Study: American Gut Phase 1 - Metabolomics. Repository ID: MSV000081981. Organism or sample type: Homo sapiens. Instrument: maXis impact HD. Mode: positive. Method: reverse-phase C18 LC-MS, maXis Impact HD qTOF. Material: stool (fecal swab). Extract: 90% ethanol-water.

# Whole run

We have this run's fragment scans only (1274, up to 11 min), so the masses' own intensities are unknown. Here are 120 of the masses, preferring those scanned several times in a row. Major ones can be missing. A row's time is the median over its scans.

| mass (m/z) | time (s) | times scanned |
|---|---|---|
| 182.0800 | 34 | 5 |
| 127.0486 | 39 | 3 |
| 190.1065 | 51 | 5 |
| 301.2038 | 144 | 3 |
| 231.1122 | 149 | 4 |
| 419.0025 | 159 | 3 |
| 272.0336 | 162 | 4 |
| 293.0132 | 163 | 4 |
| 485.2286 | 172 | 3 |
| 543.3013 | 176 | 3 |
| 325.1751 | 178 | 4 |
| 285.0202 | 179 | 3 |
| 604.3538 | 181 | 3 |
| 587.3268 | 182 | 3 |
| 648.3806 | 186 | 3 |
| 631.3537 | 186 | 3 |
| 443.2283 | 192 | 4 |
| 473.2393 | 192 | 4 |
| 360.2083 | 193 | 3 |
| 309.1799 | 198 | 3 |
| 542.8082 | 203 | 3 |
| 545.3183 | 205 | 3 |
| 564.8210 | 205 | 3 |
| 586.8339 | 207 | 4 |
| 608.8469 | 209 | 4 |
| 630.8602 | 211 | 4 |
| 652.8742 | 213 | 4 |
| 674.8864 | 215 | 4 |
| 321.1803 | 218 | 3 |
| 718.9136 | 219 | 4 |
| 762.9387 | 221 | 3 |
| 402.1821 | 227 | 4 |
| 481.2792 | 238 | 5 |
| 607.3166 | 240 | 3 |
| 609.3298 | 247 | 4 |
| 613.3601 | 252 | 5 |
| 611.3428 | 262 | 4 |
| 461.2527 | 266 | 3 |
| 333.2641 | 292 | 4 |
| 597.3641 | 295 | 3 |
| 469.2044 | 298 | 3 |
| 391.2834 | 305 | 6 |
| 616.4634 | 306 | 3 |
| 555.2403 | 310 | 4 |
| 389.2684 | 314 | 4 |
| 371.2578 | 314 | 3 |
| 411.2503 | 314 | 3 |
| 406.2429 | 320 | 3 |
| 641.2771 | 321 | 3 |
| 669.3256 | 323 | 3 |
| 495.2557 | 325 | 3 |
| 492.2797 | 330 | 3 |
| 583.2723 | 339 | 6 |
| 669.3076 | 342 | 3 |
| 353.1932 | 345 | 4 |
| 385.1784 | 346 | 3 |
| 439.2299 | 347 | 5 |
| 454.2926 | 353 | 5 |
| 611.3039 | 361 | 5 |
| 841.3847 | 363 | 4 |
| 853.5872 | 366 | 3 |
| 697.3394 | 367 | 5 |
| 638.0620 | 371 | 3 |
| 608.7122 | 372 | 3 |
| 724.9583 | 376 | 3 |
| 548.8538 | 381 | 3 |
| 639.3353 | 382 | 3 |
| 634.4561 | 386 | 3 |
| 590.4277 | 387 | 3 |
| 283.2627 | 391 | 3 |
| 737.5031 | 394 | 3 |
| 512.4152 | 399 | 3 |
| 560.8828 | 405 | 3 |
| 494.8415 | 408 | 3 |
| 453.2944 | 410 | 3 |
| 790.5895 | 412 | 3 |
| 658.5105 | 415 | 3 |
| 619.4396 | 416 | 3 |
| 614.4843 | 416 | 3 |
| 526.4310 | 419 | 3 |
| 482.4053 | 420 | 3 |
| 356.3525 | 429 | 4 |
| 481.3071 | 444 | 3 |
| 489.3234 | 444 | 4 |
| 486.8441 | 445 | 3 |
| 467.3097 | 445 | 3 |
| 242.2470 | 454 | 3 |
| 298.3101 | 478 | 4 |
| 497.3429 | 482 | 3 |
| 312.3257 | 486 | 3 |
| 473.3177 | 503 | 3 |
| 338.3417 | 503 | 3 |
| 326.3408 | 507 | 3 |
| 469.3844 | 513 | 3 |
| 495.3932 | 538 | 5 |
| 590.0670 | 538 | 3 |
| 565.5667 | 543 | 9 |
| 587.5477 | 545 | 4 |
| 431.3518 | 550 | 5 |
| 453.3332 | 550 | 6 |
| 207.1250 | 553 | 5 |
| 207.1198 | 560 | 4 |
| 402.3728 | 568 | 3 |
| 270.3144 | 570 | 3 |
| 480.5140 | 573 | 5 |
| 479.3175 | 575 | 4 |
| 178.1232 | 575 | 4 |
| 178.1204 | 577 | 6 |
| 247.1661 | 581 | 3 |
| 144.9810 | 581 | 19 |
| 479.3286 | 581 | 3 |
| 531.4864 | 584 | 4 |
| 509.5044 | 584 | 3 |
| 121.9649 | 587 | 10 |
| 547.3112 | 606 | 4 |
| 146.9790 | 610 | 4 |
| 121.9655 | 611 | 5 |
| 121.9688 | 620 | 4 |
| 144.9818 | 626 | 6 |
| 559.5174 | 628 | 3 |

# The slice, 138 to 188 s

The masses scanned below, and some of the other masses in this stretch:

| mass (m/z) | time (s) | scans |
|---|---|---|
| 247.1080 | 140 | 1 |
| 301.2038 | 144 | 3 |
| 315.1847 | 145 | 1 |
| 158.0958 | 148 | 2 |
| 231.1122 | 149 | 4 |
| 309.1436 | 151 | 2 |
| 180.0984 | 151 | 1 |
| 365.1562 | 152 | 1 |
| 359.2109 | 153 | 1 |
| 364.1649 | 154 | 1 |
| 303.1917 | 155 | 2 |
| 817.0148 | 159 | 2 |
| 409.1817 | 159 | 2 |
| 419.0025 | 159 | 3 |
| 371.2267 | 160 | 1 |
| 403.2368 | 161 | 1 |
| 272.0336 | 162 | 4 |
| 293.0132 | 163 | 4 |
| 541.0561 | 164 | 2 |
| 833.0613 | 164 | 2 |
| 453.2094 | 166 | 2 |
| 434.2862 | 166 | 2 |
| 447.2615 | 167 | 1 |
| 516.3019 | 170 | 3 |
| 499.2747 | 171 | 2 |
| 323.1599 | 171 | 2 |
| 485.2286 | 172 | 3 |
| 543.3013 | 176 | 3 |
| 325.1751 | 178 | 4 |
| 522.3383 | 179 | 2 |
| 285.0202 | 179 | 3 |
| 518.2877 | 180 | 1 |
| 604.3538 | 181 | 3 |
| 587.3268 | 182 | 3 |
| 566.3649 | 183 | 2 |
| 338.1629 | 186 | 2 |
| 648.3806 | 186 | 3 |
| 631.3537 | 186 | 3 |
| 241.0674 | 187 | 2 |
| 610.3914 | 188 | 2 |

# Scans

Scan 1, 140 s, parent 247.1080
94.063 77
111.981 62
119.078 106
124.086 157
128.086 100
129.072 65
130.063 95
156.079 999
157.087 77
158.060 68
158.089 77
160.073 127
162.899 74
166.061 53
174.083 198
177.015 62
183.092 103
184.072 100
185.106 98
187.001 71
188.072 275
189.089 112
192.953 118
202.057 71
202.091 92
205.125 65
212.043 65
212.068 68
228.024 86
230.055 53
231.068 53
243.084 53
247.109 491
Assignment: Ion formula probably C13H15N2O3+.

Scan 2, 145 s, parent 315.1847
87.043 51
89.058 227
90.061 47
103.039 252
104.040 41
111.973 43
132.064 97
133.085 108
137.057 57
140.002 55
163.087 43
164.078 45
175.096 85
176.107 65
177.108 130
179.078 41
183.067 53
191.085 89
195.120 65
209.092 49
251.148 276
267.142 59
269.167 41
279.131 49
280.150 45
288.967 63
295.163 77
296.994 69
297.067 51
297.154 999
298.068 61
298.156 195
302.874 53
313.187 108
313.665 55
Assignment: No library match. Formula: undetermined. By mass alone: 103.039 C4H7O3+.

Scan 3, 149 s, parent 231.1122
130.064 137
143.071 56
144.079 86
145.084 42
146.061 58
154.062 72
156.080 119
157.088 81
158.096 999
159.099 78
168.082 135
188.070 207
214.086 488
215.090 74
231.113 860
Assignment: Level 3: C13H14N2O2 | [M+H]+ | Tetrahydroharman-3-carboxylic acid or isomer | CC1NC(C(=O)O)Cc2c1[nH]c1ccccc21.
Fragment ions:
- m/z 130.064 C9H8N+
- m/z 146.061 C9H8NO+ (C4H7NO lost)
- m/z 158.096 C11H12N+ (C2H3NO2 lost)
- m/z 188.070 C11H10NO2+ (C2H5N lost)
- m/z 214.086 C13H12NO2+ (NH3 lost)
- m/z 231.113 C13H15N2O2+ precursor

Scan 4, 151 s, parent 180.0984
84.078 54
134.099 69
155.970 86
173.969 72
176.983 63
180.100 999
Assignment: Ion formula probably C8H15NNaO2+. A better scan would help confirm this.

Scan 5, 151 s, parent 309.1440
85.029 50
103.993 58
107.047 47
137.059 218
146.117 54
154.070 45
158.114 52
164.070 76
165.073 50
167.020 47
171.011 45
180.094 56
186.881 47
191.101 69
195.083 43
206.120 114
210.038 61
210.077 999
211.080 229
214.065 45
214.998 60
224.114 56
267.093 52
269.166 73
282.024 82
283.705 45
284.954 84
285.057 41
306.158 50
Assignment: Ion formula probably C15H21N2O5+.
Fragment ions:
- m/z 85.029 C4H5O2+
- m/z 137.059 C8H9O2+
- m/z 146.117 C7H16NO2+
- m/z 154.070 C4H12NO5+
- m/z 164.070 C9H10NO2+
- m/z 210.077 C10H12NO4+ (C5H9NO lost)

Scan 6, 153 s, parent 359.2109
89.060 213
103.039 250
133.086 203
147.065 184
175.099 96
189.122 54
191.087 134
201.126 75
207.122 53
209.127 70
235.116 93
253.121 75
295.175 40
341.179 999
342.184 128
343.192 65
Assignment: Likely magnesium adduct ion: MgC17H35O4S+.

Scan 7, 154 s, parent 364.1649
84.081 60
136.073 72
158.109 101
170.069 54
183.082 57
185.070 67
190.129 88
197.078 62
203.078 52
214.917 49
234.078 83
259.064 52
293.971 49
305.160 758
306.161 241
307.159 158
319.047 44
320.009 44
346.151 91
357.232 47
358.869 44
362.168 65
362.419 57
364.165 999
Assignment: Ion formula probably C21H22N3O3+. A better scan would help confirm this.

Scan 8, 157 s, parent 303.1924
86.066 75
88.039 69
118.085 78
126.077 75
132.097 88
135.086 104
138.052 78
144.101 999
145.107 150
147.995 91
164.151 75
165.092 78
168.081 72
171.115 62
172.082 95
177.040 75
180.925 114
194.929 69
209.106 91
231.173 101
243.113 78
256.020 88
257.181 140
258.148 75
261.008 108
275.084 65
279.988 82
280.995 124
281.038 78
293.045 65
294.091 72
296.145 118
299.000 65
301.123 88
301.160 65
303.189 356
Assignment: Ion C14H27N2O5+, likely [M+H]+ of C14H26N2O5; structure open. A better scan would help confirm this.
Fragment ions:
- m/z 88.039 C3H6NO2+
- m/z 118.085 C5H12NO2+
- m/z 144.101 C7H14NO2+
- m/z 165.092 C10H13O2+
- m/z 303.189 C14H27N2O5+ precursor

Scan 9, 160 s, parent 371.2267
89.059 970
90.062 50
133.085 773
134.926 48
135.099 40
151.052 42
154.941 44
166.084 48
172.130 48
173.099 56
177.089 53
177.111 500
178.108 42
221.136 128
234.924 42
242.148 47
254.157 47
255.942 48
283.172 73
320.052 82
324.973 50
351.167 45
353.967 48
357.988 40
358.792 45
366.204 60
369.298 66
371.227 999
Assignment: Ion formula C16H35O9+; adduct and structure open. A better scan would help confirm this.
Fragment ions:
- m/z 89.059 C4H9O2+
- m/z 177.111 C8H17O4+
- m/z 371.227 C16H35O9+ precursor

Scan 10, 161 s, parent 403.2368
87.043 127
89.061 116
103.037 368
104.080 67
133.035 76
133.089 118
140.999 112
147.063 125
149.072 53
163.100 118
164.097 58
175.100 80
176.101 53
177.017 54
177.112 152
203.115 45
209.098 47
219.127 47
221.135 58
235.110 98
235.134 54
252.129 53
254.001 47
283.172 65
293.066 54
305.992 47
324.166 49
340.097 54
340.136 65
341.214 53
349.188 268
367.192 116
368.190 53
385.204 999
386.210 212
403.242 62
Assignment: Likely magnesium adduct ion: MgC14H36N4O6Na+. A better scan would help confirm this.

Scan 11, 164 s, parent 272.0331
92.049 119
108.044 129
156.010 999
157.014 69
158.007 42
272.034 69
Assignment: [M+H]+ of C9H10N4O2S2; best candidate, uncertain: sulfamethizole, Cc1nnc(NS(=O)(=O)c2ccc(N)cc2)s1. What was isolated is the M+1 isotope of that ion.

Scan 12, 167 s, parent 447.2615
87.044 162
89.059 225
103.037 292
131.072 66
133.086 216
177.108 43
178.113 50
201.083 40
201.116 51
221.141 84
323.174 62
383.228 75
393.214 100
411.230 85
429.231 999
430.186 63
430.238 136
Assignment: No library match. Formula: undetermined. By mass alone: 89.059 C4H9O2+, 87.044 C4H7O2+. Often a marker: 89.059 (polyethylene glycol unit); isomers are possible.

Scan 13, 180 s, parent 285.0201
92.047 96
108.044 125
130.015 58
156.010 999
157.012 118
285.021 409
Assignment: C10H9ClN4O2S, seen as [M+H]+. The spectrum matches Sulfachloropyridazine, Nc1ccc(S(=O)(=O)Nc2ccc(Cl)nn2)cc1 (MSI level 2). The spectrum does not separate it from Sulfaclozine (Nc1ccc(S(=O)(=O)Nc2cncc(Cl)n2)cc1).
Fragment ions:
- m/z 108.044 C6H6NO+
- m/z 156.010 C6H6NO2S+
- m/z 285.021 C10H10ClN4O2S+ precursor

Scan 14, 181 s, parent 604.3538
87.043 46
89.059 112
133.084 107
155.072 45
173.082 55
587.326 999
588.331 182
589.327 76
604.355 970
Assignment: Ion C26H54NO14+, likely [M+NH4]+ of C26H50O14; structure open.
Fragment ions:
- m/z 87.043 C4H7O2+
- m/z 89.059 C4H9O2+
- m/z 587.326 C26H51O14+ (NH3 lost)
- m/z 604.355 C26H54NO14+ precursor

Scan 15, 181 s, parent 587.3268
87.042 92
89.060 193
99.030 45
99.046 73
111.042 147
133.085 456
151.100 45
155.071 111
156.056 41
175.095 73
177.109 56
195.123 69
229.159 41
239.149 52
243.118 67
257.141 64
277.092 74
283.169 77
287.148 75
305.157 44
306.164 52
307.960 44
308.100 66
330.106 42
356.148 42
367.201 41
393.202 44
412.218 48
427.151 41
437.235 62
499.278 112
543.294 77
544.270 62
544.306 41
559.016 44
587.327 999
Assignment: Elutes with scan 14, and together they fit one molecule, C26H50O14, as [M+NH4]+ there and [M+H]+ here. The ion is then C26H51O14+.
Fragment ions:
- m/z 89.060 C4H9O2+
- m/z 133.085 C6H13O3+
- m/z 155.071 C8H11O3+
- m/z 195.123 C8H19O5+
- m/z 229.159 C16H21O+
- m/z 239.149 C10H23O6+
- m/z 277.092 C11H17O8+
- m/z 283.169 C19H23O2+
- m/z 287.148 C14H23O6+
- m/z 305.157 C14H25O7+
- m/z 437.235 C20H37O10+
- m/z 587.327 C26H51O14+ precursor

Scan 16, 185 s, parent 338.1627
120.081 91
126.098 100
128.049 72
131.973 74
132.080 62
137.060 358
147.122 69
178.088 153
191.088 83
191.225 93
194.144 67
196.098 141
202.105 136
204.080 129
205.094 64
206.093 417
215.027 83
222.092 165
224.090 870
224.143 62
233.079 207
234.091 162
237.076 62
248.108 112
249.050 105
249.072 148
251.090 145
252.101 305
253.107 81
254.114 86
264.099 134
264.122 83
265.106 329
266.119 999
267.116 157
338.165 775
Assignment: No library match. Candidate ion formulas, none certain: C14H28NO6S+ 0.10. By mass alone: 132.080 C9H10N+, 128.049 C9H6N+, 120.081 C8H10N+.

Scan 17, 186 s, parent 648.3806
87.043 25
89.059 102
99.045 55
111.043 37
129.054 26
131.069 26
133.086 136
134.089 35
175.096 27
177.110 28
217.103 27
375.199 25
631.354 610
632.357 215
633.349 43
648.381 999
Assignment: Ion C28H58NO15+, likely [M+NH4]+ of C28H54O15; structure open.
Fragment ions:
- m/z 87.043 C4H7O2+
- m/z 89.059 C4H9O2+
- m/z 99.045 C5H7O2+
- m/z 129.054 C6H9O3+
- m/z 133.086 C6H13O3+
- m/z 175.096 C8H15O4+
- m/z 631.354 C28H55O15+ (NH3 lost)
- m/z 648.381 C28H58NO15+ precursor
Structure candidates for C28H54O15 [M+NH4]+, most likely first:
- OCCOCCOCCOCCOCCOCCOC1COC2C(OCCOCCOCCOCCOCCO)COC12 (in silico): 0.08
- O=C(O)CCCCC(=O)OCCOCCOCCOCCOCCOCCOCCOCCOCCOCCOCCO: 0.05
- other: 0.87

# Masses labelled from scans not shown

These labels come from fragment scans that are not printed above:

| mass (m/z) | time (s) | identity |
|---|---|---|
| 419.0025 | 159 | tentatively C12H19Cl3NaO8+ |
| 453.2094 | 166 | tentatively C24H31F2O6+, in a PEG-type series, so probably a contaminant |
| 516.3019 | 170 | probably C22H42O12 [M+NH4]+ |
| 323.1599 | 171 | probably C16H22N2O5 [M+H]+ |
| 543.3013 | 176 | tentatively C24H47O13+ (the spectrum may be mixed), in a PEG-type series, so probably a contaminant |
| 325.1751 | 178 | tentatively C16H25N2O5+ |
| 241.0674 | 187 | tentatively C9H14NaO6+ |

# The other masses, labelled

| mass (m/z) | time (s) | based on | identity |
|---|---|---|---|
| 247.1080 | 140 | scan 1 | tentatively C13H15N2O3+ |
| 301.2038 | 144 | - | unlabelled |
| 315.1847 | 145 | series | probably a PEG-type polymer or detergent, in a series with steps of C2H4O |
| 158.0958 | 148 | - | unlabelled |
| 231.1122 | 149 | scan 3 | tentatively Tetrahydroharman-3-carboxylic acid or an isomer, C13H14N2O2 [M+H]+ |
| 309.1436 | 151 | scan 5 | tentatively C15H21N2O5+ |
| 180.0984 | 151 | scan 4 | tentatively C8H15NNaO2+ |
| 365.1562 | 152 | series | probably a PEG-type polymer or detergent, in a series with steps of C2H4O |
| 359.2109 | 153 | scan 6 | probably a magnesium adduct ion, in a PEG-type series, so probably a contaminant |
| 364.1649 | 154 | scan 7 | tentatively C21H22N3O3+ |
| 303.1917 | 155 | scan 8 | probably C14H26N2O5 [M+H]+ |
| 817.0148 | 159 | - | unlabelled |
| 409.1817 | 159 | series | probably a PEG-type polymer or detergent, in a series with steps of C2H4O |
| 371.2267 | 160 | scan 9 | probably C16H35O9+ |
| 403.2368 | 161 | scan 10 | probably a magnesium adduct ion, in a PEG-type series, so probably a contaminant |
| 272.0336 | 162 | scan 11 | perhaps an isotope peak of C9H11N4O2S2+ |
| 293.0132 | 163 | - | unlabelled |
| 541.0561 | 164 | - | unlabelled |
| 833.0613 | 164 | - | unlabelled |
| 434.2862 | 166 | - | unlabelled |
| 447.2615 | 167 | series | probably a PEG-type polymer or detergent, in a series with steps of C2H4O |
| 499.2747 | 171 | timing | probably [M+H]+ of the molecule that gives 516.3019 (C22H42O12) |
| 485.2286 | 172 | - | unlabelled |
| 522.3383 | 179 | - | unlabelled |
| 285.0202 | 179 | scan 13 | putatively Sulfachloropyridazine or an isomer, C10H9ClN4O2S [M+H]+, often an added standard |
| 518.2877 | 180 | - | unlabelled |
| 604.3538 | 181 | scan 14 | probably C26H50O14 [M+NH4]+ |
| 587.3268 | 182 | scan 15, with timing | probably [M+H]+ of the molecule that gives 604.3538 (C26H50O14) |
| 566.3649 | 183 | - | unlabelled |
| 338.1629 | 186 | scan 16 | unlabelled |
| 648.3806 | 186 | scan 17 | probably C28H54O15 [M+NH4]+ |
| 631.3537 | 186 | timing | probably [M+H]+ of the molecule that gives 648.3806 (C28H54O15) |
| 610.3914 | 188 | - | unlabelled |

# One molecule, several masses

- At 170 s, 2 masses probably come from one molecule, C22H42O12: 516.3019 [M+NH4]+ and 499.2747 [M+H]+.
- At 181 s, 2 masses probably come from one molecule, C26H50O14: 604.3538 [M+NH4]+ and 587.3268 [M+H]+.
- At 186 s, 2 masses probably come from one molecule, C28H54O15: 648.3806 [M+NH4]+ and 631.3537 [M+H]+.